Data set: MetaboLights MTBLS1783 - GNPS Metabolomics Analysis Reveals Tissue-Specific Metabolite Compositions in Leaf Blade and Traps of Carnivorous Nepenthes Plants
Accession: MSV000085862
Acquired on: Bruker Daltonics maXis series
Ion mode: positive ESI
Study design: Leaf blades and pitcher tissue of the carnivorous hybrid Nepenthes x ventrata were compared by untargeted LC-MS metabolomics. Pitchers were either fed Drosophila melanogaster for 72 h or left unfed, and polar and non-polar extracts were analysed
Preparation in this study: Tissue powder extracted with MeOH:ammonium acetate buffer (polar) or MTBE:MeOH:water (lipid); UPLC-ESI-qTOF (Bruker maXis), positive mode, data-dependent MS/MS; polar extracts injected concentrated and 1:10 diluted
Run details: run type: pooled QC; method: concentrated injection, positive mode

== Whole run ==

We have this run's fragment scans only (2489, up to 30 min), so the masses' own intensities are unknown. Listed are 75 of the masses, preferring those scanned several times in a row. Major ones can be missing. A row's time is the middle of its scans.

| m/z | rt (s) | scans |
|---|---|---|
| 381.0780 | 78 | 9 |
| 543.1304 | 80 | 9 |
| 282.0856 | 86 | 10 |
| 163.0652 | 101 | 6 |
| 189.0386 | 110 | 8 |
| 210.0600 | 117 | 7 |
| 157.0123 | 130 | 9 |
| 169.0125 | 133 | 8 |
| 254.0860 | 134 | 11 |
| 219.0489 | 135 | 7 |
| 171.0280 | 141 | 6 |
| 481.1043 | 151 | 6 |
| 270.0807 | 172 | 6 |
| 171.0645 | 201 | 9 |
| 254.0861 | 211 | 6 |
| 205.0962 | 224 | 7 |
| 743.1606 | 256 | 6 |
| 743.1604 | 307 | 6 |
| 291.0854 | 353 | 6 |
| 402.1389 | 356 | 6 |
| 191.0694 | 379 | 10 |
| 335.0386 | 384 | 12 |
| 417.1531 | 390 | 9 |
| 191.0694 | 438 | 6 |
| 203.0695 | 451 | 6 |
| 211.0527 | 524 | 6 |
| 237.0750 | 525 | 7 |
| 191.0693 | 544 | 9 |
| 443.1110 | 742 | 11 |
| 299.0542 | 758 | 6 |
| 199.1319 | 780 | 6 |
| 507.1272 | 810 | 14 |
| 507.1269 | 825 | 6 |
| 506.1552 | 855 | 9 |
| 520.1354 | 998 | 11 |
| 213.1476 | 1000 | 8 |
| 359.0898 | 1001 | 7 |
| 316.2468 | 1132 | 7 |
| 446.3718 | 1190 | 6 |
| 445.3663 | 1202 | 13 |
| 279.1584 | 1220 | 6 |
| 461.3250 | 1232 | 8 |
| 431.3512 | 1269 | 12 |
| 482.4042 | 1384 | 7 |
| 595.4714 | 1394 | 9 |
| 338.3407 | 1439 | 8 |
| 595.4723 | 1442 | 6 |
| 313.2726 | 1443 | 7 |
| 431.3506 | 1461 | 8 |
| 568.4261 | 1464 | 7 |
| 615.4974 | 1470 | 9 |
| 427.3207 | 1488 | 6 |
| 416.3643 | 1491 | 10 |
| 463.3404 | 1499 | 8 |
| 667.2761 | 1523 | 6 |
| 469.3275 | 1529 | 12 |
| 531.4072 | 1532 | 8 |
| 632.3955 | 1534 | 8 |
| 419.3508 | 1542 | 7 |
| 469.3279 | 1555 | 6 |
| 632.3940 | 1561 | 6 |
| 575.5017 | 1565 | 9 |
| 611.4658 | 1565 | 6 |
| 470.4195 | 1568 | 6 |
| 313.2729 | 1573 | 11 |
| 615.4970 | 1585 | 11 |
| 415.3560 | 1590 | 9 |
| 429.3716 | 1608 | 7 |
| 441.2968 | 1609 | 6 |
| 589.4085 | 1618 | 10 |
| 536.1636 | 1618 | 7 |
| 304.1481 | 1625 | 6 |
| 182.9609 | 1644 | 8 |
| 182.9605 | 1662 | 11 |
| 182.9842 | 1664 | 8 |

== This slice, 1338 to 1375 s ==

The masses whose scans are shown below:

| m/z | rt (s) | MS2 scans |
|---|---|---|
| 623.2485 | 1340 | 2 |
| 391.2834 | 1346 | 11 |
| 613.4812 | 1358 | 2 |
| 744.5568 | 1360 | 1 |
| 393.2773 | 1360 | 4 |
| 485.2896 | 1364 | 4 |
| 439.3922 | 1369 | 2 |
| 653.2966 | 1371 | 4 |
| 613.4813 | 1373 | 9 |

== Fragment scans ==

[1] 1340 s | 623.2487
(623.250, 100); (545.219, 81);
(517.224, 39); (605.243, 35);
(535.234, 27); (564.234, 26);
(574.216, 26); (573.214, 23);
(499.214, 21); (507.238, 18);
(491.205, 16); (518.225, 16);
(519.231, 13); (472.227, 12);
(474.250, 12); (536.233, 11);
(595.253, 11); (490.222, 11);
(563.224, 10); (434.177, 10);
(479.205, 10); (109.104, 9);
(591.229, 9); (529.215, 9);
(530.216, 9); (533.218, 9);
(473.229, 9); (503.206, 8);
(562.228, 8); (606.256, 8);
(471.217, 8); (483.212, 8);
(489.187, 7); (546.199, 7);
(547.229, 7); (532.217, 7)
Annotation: Tentative composition C35H35N4O7+. Confidence 0.70. Likely class: Tetrapyrroles and derivatives.
Candidates for C35H34N4O7 [M+H]+, with the chance of each: CCC1=C(C)c2cc3nc(cc4[nH]c(c5c6[nH]c(cc1n2)c(C)c6C(=O)OC5=O)C(CCC(=O)OC)C4C)C(C)=C3C=CC(=O)O (9%); C=Cc1c(C)c2cc3nc(c4c5[nH]c(cc6nc(cc1[nH]2)C(C)(O)C6(O)CC)c(C)c5C(O)=C4C(=O)OC)C(C=CC(=O)O)=C3C (in silico) (3%); other (88%)

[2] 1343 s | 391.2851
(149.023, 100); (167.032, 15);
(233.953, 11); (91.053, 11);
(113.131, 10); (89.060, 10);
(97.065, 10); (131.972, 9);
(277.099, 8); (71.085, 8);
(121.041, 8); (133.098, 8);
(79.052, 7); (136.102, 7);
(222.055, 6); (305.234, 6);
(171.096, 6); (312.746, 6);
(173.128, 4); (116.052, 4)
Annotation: Small ions: 97.065 C6H9O+, 89.060 C4H9O2+, 71.085 C5H11+. No formula scored well. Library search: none.

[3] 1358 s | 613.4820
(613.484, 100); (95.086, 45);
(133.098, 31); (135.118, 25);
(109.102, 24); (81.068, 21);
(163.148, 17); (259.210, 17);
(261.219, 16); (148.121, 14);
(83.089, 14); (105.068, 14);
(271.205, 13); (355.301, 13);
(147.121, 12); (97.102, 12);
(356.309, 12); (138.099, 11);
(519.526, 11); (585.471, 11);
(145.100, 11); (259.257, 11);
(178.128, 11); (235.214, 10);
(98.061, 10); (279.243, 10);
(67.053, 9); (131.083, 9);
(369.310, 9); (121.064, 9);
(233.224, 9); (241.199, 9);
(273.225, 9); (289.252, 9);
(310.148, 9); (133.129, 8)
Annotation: Composition C39H65O5+; not identified further. A better scan would help confirm this.

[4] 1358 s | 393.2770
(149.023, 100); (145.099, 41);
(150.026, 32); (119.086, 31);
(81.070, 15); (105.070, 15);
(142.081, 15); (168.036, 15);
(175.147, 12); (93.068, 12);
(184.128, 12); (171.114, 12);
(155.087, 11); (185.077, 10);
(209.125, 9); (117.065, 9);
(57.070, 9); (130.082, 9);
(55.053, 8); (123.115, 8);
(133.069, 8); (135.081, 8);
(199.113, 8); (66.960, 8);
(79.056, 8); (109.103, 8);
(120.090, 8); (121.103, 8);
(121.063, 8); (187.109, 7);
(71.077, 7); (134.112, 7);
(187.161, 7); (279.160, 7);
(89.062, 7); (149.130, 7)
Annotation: Tentative composition C27H37O2+. A better scan would help confirm this. Much of the strong signal is not assigned to this ion.

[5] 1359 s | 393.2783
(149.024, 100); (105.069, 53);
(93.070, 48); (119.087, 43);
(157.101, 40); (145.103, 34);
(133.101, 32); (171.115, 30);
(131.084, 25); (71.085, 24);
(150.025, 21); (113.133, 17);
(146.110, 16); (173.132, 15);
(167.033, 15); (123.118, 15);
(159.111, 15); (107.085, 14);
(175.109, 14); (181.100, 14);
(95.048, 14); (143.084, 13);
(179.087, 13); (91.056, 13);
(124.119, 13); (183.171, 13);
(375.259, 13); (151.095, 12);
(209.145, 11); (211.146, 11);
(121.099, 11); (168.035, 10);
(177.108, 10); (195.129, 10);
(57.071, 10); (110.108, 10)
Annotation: Small ions: 173.132 C13H17+, 157.101 C12H13+, 133.101 C10H13+, 113.133 C8H17+, 93.070 C7H9+. No formula scored well. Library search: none.

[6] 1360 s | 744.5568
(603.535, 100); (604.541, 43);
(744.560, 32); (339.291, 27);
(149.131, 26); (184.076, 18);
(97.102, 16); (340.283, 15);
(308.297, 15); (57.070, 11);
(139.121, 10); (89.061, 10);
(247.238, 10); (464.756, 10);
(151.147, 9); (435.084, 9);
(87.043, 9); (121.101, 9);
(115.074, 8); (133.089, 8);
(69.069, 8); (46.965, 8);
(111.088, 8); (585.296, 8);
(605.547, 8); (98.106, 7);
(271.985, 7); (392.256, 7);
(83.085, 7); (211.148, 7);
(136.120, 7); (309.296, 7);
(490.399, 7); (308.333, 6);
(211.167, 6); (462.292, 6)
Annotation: Small ions: 121.101 C9H13+, 97.102 C7H13+, 83.085 C6H11+, 57.070 C4H9+. No formula scored well. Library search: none.

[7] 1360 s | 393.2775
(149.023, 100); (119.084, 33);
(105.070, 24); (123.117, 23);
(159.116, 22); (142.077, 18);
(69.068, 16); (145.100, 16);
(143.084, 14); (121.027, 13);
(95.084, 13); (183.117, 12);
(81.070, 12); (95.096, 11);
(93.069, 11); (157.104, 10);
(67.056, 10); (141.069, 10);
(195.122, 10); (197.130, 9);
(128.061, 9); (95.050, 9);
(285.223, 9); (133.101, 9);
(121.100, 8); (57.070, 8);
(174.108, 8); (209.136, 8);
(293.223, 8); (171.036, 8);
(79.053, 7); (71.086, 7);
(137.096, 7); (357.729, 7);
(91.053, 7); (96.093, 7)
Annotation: Tentative composition C27H37O2+.

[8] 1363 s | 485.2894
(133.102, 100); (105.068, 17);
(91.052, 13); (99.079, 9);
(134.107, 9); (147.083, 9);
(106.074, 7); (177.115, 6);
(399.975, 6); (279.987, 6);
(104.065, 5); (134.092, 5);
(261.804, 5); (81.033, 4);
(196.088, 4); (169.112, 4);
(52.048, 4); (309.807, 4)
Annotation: [M+H]+ of C29H40O6; best candidate, uncertain: CCCc1ccc(C2OC(C(O)CO)C3OC(c4ccc(CCC)cc4)OC(CCC)C3O2)cc1. A better scan would help confirm this. Confidence 0.56.
Candidates for C29H40O6 [M+H]+, with the chance of each: CCCc1ccc(C2OC(C(O)CO)C3OC(c4ccc(CCC)cc4)OC(CCC)C3O2)cc1 (56%); other (44%)

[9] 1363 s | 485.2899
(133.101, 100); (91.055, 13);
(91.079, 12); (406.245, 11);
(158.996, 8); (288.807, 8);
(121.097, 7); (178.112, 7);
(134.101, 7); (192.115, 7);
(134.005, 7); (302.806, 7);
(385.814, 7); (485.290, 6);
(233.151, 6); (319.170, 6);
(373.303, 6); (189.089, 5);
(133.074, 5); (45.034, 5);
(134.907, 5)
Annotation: [M+H]+ of C29H40O6; best candidate, uncertain: CCCc1ccc(C2OC(C(O)CO)C3OC(c4ccc(CCC)cc4)OC(CCC)C3O2)cc1. A better scan would help confirm this. Confidence 0.52.
Candidates for C29H40O6 [M+H]+, with the chance of each: CCCc1ccc(C2OC(C(O)CO)C3OC(c4ccc(CCC)cc4)OC(CCC)C3O2)cc1 (52%); other (48%)

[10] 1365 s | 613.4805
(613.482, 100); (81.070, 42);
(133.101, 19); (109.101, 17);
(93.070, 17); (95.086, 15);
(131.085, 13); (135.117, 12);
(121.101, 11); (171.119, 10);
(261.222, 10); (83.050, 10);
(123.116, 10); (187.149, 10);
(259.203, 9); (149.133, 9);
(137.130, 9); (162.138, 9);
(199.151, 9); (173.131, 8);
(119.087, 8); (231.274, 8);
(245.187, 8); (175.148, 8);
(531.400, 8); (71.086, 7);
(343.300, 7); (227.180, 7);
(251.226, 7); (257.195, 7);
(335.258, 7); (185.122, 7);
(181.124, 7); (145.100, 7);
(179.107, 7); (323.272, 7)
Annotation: Tentative composition C39H65O5+.

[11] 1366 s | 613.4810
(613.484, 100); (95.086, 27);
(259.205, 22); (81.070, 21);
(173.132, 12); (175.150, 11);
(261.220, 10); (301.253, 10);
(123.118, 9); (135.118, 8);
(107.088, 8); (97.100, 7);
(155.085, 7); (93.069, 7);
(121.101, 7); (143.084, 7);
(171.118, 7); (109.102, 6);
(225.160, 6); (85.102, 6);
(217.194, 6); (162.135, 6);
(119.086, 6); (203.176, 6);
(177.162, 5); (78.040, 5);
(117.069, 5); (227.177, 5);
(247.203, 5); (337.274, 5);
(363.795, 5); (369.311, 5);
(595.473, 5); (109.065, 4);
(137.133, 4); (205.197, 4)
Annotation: Mass differences fit H2O to 595.473. Tentative composition C39H65O5+.

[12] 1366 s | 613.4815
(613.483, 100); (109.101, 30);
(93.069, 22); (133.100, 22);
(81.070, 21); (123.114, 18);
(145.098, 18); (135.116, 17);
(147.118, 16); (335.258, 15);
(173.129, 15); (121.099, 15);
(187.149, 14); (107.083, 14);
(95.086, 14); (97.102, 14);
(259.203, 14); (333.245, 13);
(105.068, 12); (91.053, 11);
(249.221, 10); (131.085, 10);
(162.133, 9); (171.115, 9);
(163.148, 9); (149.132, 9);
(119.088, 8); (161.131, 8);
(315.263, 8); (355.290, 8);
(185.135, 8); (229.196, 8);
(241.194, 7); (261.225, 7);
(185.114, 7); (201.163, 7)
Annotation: Composition C39H65O5+; not identified further. A better scan would help confirm this.

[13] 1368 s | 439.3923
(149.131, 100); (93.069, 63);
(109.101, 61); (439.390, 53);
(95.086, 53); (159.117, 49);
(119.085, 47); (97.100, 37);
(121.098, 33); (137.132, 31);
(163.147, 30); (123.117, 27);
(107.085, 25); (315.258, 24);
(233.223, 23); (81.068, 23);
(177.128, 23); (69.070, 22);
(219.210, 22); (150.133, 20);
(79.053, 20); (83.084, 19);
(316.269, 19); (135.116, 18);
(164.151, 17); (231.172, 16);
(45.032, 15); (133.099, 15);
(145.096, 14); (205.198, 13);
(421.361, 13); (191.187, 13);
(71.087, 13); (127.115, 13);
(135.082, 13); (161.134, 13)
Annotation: Small ions: 159.117 C12H15+, 137.132 C10H17+, 119.085 C9H11+, 109.101 C8H13+, 95.086 C7H11+. No formula scored well. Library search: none.

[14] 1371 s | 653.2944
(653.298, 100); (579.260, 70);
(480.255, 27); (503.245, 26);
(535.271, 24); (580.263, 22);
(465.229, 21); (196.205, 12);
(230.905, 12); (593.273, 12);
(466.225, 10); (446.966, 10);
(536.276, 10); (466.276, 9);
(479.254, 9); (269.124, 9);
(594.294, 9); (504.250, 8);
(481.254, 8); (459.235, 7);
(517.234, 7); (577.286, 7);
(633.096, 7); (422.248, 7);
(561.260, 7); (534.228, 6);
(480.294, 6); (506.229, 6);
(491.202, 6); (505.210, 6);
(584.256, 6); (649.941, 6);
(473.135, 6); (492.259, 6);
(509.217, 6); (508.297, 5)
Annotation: Mass differences fit C2H4O2 to 593.273. Ion C37H41N4O7+, likely [M+H]+ of C37H40N4O7; structure open. A better scan would help confirm this. Confidence 0.72.

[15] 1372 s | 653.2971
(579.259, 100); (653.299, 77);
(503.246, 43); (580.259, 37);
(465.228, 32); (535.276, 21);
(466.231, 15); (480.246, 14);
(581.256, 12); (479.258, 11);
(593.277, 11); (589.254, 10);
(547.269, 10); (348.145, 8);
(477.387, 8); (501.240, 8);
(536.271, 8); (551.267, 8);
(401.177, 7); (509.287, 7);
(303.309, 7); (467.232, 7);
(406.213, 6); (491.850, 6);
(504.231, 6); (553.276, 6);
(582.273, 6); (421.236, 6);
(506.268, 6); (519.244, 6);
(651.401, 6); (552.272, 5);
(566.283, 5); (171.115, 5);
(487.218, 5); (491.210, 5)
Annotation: Mass differences fit C2H4O2 to 593.277. Tentative composition C37H41N4O7+. A better scan would help confirm this. Confidence 0.69.

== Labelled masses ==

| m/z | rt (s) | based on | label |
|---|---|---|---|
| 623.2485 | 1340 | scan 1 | tentatively C35H35N4O7+ |
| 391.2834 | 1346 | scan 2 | unknown |
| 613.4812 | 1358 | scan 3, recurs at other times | probably C39H65O5+ (perhaps background, or a peak's tail) |
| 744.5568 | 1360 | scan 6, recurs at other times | unknown (perhaps background, or a peak's tail) |
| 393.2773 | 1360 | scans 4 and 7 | tentatively C27H37O2+ (the spectrum may be mixed) |
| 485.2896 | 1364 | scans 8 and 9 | tentatively CCCc1ccc(C2OC(C(O)CO)C3OC(c4ccc(CCC)cc4)OC(CCC)C3O2)cc1, C29H40O6 [M+H]+ |
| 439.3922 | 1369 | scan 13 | unknown |
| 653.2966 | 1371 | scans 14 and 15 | probably C37H40N4O7 [M+H]+ |
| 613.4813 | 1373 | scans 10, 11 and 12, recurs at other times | tentatively C39H65O5+ (perhaps background, or a peak's tail) |